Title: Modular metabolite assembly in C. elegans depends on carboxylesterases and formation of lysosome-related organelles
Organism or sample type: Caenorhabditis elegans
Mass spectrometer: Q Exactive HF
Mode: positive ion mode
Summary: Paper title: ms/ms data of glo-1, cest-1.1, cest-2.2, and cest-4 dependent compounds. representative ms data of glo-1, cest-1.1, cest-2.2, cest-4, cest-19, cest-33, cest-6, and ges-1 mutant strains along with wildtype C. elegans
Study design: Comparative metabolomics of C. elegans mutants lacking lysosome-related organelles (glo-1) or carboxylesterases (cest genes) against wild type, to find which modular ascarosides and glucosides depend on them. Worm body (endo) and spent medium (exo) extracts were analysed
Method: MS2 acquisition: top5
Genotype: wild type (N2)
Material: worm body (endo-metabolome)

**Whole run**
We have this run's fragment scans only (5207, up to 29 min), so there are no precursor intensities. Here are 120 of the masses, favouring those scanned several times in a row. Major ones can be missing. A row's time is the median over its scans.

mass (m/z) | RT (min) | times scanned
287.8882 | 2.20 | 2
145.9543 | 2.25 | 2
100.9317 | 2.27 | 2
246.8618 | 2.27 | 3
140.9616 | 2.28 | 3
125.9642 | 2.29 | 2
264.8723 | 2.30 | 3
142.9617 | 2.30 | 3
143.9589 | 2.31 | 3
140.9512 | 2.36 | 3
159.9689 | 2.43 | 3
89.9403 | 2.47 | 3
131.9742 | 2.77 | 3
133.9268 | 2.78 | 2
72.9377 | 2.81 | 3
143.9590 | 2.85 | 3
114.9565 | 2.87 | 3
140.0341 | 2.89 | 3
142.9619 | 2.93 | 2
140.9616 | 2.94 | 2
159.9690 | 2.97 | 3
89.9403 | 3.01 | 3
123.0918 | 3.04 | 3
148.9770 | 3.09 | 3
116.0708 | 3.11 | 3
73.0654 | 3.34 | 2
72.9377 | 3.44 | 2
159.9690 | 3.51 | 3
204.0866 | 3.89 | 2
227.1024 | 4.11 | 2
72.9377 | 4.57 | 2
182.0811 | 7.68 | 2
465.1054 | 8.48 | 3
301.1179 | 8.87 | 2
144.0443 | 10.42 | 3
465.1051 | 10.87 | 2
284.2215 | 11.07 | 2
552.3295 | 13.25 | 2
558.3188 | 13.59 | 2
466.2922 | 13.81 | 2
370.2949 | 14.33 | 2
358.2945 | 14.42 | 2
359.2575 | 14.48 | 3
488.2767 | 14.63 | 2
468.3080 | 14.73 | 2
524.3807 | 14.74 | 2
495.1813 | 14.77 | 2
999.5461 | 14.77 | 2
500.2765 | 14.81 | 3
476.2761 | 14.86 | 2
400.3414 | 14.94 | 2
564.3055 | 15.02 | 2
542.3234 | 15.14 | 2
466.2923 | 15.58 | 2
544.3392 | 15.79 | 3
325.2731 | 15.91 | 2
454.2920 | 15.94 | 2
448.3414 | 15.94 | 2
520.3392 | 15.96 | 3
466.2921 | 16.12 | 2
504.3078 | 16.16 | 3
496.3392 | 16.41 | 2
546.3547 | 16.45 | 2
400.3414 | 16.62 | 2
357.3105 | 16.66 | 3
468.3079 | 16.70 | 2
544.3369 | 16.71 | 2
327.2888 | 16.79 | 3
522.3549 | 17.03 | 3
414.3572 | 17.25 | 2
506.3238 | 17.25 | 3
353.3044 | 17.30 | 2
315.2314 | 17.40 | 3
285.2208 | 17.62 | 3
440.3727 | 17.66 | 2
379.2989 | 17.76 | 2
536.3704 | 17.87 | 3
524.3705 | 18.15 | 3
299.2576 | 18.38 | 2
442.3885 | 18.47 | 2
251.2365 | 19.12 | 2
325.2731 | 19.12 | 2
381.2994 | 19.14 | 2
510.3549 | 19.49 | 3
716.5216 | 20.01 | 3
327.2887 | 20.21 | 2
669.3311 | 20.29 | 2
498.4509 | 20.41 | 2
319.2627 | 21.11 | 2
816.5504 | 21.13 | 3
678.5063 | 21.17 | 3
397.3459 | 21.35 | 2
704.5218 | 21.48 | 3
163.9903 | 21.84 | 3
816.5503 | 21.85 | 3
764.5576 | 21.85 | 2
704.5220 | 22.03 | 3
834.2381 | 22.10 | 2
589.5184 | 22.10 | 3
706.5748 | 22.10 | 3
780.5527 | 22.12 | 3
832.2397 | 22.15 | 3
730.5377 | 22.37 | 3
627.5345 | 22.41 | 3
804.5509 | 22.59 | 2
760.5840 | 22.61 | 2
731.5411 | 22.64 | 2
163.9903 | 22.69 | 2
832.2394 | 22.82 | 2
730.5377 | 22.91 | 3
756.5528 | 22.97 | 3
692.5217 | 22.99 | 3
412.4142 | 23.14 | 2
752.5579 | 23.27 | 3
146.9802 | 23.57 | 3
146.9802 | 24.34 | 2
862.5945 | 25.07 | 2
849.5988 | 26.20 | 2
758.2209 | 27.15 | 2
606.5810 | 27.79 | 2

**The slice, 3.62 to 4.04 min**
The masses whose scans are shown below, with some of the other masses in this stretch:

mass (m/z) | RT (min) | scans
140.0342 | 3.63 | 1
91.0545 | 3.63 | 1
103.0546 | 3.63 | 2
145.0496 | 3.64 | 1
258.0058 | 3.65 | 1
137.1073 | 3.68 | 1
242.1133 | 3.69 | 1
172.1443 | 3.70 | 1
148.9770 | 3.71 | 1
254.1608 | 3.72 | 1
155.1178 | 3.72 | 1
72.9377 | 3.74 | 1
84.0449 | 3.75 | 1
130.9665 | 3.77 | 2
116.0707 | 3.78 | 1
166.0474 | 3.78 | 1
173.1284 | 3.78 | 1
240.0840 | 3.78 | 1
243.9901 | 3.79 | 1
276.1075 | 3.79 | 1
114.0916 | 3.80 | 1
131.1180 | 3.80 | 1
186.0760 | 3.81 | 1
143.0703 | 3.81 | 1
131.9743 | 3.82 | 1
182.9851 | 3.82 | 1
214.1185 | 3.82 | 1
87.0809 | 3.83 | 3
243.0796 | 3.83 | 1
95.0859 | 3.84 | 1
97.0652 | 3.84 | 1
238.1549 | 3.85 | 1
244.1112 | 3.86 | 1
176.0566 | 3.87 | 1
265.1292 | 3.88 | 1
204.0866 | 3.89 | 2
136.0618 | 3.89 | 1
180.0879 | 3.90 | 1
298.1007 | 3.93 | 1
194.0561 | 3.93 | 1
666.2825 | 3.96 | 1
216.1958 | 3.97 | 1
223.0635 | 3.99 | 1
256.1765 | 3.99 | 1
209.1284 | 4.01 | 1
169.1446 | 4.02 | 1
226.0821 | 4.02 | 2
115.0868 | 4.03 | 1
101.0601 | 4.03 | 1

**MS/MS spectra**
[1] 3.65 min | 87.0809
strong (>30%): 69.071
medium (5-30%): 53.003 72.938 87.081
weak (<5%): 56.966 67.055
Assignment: C5H11O+; most likely C5H10O as [M+H]+. No structure assigned.
Chance of each structure for C5H10O [M+H]+: Pentanal, CCCCC=O, p=0.37; Cyclopentanol, OC1CCCC1, p=0.06; 1-Penten-3-ol, C=CC(O)CC, p=0.05; Tetrahydropyran, C1CCOCC1, p=0.05; other, p=0.47
Assigned peaks: 69.071 C5H9+ (loss of H2O); 87.081 C5H11O+ precursor

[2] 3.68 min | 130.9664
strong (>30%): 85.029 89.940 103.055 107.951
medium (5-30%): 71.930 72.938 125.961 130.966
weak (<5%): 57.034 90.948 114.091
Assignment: Probably not a sample metabolite as such: iron adduct ion, FeC2H5NO2+.

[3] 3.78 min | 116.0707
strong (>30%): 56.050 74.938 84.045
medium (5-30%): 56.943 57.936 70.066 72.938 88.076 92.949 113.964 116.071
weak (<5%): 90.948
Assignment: C5H10NO2+; most likely C5H9NO2 as [M+H]+. No structure assigned.
Assigned peaks: 56.050 C3H6N+ (loss of C2H4O2); 70.066 C4H8N+ (loss of CH2O2); 84.045 C4H6NO+ (loss of CH4O); 88.076 C4H10NO+ (loss of CO); 116.071 C5H10NO2+ precursor

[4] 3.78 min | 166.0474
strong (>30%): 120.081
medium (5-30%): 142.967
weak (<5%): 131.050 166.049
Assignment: Tentative composition C6H9NNaO3+. Another ion of the same compound would help confirm this. Some main peaks are unassigned, so the spectrum may be mixed.

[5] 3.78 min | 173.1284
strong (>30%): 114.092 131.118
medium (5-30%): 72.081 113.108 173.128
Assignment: C8H17N2O2+; most likely C8H16N2O2 as [M+H]+. No structure assigned.
Assigned peaks: 72.081 C4H10N+; 113.108 C6H13N2+ (loss of C2H4O2); 114.092 C6H12NO+ (loss of C2H5NO); 131.118 C6H15N2O+ (loss of C2H2O); 173.128 C8H17N2O2+ precursor

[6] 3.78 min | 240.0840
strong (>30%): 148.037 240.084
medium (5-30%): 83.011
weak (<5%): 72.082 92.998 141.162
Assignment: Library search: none. Formula candidates: C9H15NNaO5+ 0.12.

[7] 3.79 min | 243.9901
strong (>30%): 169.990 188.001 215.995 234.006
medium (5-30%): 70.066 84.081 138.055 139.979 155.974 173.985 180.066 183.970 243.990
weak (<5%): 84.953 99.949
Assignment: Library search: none. Formula: undetermined. Losses from the precursor: CO to 215.995, C2H2O3 to 169.990.

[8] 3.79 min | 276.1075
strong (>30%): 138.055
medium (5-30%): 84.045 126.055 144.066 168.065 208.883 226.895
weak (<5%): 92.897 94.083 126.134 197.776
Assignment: [M+H-H2O]+ of C11H19NO8; probably N-Acetylmuramic Acid, CC(=O)NC1C(O)OC(CO)C(O)C1OC(C)C(=O)O or a near isomer.
Chance of each structure: N-Acetylmuramic Acid, CC(=O)NC1C(O)OC(CO)C(O)C1OC(C)C(=O)O as [M+H-H2O]+, p=0.37; CC(O)=NC1C2OCC(O2)C(O)C1OC(C)C(=O)O as [M+H]+, p=0.13; other, p=0.50
Assigned peaks: 84.045 C4H6NO+; 126.055 C6H8NO2+; 138.055 C7H8NO2+; 144.066 C6H10NO3+; 168.065 C8H10NO3+

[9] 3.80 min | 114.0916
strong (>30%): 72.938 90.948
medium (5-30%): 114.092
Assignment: Tentative composition C6H12NO+. May be an in-source fragment. Some main peaks are unassigned, so the spectrum may be mixed.

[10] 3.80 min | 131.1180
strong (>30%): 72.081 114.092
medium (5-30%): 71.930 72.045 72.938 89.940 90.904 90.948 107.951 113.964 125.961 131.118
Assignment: The ion is C6H15N2O+. Likely class: Carboximidic acids and derivatives. May be an in-source fragment.
Assigned peaks: 72.045 C3H6NO+ (loss of C3H9N); 72.081 C4H10N+ (loss of C2H5NO); 114.092 C6H12NO+ (loss of NH3); 131.118 C6H15N2O+ precursor

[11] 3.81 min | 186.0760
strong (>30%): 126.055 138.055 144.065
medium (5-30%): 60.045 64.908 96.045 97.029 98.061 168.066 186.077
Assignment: The ion is C8H12NO4+.
Assigned peaks: 60.045 C2H6NO+; 96.045 C5H6NO+ (loss of C3H6O3); 97.029 C5H5O2+ (loss of C3H7NO2); 98.061 C5H8NO+ (loss of C3H4O3); 126.055 C6H8NO2+ (loss of C2H4O2); 138.055 C7H8NO2+ (loss of CH4O2); 144.065 C6H10NO3+ (loss of C2H2O); 168.066 C8H10NO3+ (loss of H2O); 186.077 C8H12NO4+ precursor

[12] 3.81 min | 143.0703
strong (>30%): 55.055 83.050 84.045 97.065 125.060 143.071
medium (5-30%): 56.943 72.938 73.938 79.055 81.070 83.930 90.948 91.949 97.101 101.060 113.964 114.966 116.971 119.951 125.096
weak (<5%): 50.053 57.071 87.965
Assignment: The ion is C7H11O3+.
Assigned peaks: 55.055 C4H7+ (loss of C3H4O3); 79.055 C6H7+ (loss of CH2O2 + H2O); 81.070 C6H9+ (loss of CH2O3); 83.050 C5H7O+ (loss of C2H4O2); 97.065 C6H9O+ (loss of CH2O2); 101.060 C5H9O2+ (loss of C2H2O); 125.060 C7H9O2+ (loss of H2O); 143.071 C7H11O3+ precursor

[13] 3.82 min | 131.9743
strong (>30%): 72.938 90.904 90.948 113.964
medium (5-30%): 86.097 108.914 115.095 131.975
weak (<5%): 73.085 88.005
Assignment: Reads as inorganic or metal-containing ion.

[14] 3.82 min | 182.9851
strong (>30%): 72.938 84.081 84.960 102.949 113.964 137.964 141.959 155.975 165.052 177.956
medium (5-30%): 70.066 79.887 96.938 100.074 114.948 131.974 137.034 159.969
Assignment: Reads as inorganic or metal-containing ion.

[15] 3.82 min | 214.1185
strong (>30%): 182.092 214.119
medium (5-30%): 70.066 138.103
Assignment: C9H16N3O3+; most likely C9H15N3O3 as [M+H]+. No structure assigned.
Assigned peaks: 70.066 C4H8N+; 138.103 C7H12N3+ (loss of C2H4O3); 182.092 C8H12N3O2+ (loss of CH4O); 214.119 C9H16N3O3+ precursor

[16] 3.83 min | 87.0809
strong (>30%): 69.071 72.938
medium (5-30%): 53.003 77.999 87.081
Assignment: The ion is C5H11O+.
Chance of each structure for C5H10O [M+H]+: Cyclopentanol, OC1CCCC1, p=0.18; 2-methyl-3-buten-2-ol, C=CC(C)(C)O, p=0.05; 2-Methyltetrahydrofuran, CC1CCCO1, p=0.05; 3-Methyl-3-buten-2-ol, (R)-, C=C(C)C(C)O, p=0.03; other, p=0.69
Assigned peaks: 69.071 C5H9+ (loss of H2O); 87.081 C5H11O+ precursor

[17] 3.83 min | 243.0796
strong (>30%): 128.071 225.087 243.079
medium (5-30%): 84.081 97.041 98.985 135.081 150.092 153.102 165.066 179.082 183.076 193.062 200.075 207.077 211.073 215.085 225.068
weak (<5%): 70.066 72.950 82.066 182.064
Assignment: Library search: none. Formula: undetermined. Losses from the precursor: CO to 215.085, HNCO to 200.075. Low-mass fragments fit 153.102 C8H13N2O+, 150.092 C9H12NO+, 135.081 C9H11O+, 128.071 C6H10NO2+, 84.081 C5H10N+. Commonly read as 84.081 (lysine or pipecolate immonium), though other structures fit.

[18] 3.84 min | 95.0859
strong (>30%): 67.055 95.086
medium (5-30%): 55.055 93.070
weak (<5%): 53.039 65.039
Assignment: The ion is C7H11+.
Chance of each structure for C7H12O [M+H-H2O]+: 2E,4Z-Heptadien-1-ol, CCC=CC=CCO, p=0.13; other, p=0.87
Assigned peaks: 55.055 C4H7+ (loss of C3H4); 65.039 C5H5+ (loss of C2H6); 67.055 C5H7+ (loss of C2H4); 95.086 C7H11+ precursor

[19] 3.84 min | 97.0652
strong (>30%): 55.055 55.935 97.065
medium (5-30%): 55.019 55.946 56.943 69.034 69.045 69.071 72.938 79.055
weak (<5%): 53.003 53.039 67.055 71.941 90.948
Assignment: Tentative composition C6H9O+.
Assigned peaks: 53.003 C3HO+ (loss of C3H8); 53.039 C4H5+ (loss of C2H4O); 55.019 C3H3O+ (loss of C3H6); 55.055 C4H7+ (loss of C2H2O); 67.055 C5H7+ (loss of CH2O); 69.034 C4H5O+ (loss of C2H4); 69.071 C5H9+ (loss of CO); 79.055 C6H7+ (loss of H2O); 97.065 C6H9O+ precursor

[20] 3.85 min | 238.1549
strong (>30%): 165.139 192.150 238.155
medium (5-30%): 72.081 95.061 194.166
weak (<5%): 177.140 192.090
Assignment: C12H20N3O2+; most likely C12H19N3O2 as [M+H]+. No structure assigned.
Assigned peaks: 72.081 C4H10N+; 95.061 C5H7N2+; 165.139 C10H17N2+ (loss of C2H3NO2); 192.150 C11H18N3+ (loss of CH2O2); 194.166 C11H20N3+ (loss of CO2); 238.155 C12H20N3O2+ precursor

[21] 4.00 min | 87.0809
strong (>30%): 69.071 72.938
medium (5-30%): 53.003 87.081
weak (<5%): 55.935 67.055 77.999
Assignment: The ion is C5H11O+.
Chance of each structure for C5H10O [M+H]+: Cyclopentanol, OC1CCCC1, p=0.18; 2-methyl-3-buten-2-ol, C=CC(C)(C)O, p=0.05; 2-Methyltetrahydrofuran, CC1CCCO1, p=0.05; 3-Methyl-3-buten-2-ol, (R)-, C=C(C)C(C)O, p=0.03; other, p=0.69
Assigned peaks: 69.071 C5H9+ (loss of H2O); 87.081 C5H11O+ precursor

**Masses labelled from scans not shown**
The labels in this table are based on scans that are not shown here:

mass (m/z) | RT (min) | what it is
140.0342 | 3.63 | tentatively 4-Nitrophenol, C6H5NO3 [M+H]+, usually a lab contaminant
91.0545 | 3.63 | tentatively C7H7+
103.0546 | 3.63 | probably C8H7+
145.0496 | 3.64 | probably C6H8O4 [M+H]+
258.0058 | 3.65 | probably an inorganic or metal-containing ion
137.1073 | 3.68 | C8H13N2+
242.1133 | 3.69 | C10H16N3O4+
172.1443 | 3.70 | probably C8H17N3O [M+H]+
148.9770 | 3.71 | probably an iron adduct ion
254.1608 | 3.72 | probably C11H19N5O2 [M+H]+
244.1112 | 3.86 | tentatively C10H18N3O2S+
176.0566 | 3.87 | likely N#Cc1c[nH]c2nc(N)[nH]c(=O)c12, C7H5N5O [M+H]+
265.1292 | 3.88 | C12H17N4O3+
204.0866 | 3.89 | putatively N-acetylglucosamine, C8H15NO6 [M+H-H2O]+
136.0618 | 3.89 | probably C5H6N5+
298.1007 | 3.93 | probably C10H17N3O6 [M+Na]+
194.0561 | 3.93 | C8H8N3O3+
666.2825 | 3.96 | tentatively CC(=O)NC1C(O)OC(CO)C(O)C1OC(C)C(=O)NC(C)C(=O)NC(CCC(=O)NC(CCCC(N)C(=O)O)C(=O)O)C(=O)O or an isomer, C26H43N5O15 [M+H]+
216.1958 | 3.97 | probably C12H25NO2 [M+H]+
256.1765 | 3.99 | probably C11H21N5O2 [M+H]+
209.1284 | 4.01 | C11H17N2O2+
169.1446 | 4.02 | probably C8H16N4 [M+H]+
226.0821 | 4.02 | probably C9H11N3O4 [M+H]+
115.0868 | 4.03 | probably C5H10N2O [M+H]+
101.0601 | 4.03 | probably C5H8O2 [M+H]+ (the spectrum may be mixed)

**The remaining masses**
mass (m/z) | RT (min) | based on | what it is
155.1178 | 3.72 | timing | probably [M+H-NH3]+ of the molecule that gives 172.1443 (C8H17N3O)
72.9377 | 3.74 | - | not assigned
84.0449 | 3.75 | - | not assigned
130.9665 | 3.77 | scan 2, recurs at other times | probably an iron adduct ion (perhaps background, or a peak's tail)
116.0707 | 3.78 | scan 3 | probably C5H9NO2 [M+H]+
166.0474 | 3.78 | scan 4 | tentatively C6H9NNaO3+ (the spectrum may be mixed)
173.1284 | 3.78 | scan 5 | probably C8H16N2O2 [M+H]+
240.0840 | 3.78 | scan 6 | not assigned
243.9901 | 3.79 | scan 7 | not assigned
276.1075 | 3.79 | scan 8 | likely N-Acetylmuramic Acid or an isomer, C11H19NO8 [M+H-H2O]+
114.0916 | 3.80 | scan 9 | tentatively C6H12NO+ (the spectrum may be mixed)
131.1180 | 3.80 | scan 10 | C6H15N2O+
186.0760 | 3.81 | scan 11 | C8H12NO4+
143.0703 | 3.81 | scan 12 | C7H11O3+
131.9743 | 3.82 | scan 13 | probably an inorganic or metal-containing ion
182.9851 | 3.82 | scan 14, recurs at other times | probably an inorganic or metal-containing ion (perhaps background, or a peak's tail)
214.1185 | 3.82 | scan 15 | probably C9H15N3O3 [M+H]+
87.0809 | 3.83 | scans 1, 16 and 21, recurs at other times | probably C5H10O [M+H]+ (perhaps background, or a peak's tail)
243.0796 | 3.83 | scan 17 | not assigned
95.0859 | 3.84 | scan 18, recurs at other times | C7H11+ (perhaps background, or a peak's tail)
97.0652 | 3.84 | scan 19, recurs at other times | tentatively C6H9O+ (perhaps background, or a peak's tail)
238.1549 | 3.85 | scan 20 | probably C12H19N3O2 [M+H]+
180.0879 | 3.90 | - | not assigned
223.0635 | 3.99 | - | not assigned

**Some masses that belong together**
- At 3.70 min, 2 masses probably come from one molecule, C8H17N3O: 172.1443 [M+H]+ and 155.1178 [M+H-NH3]+.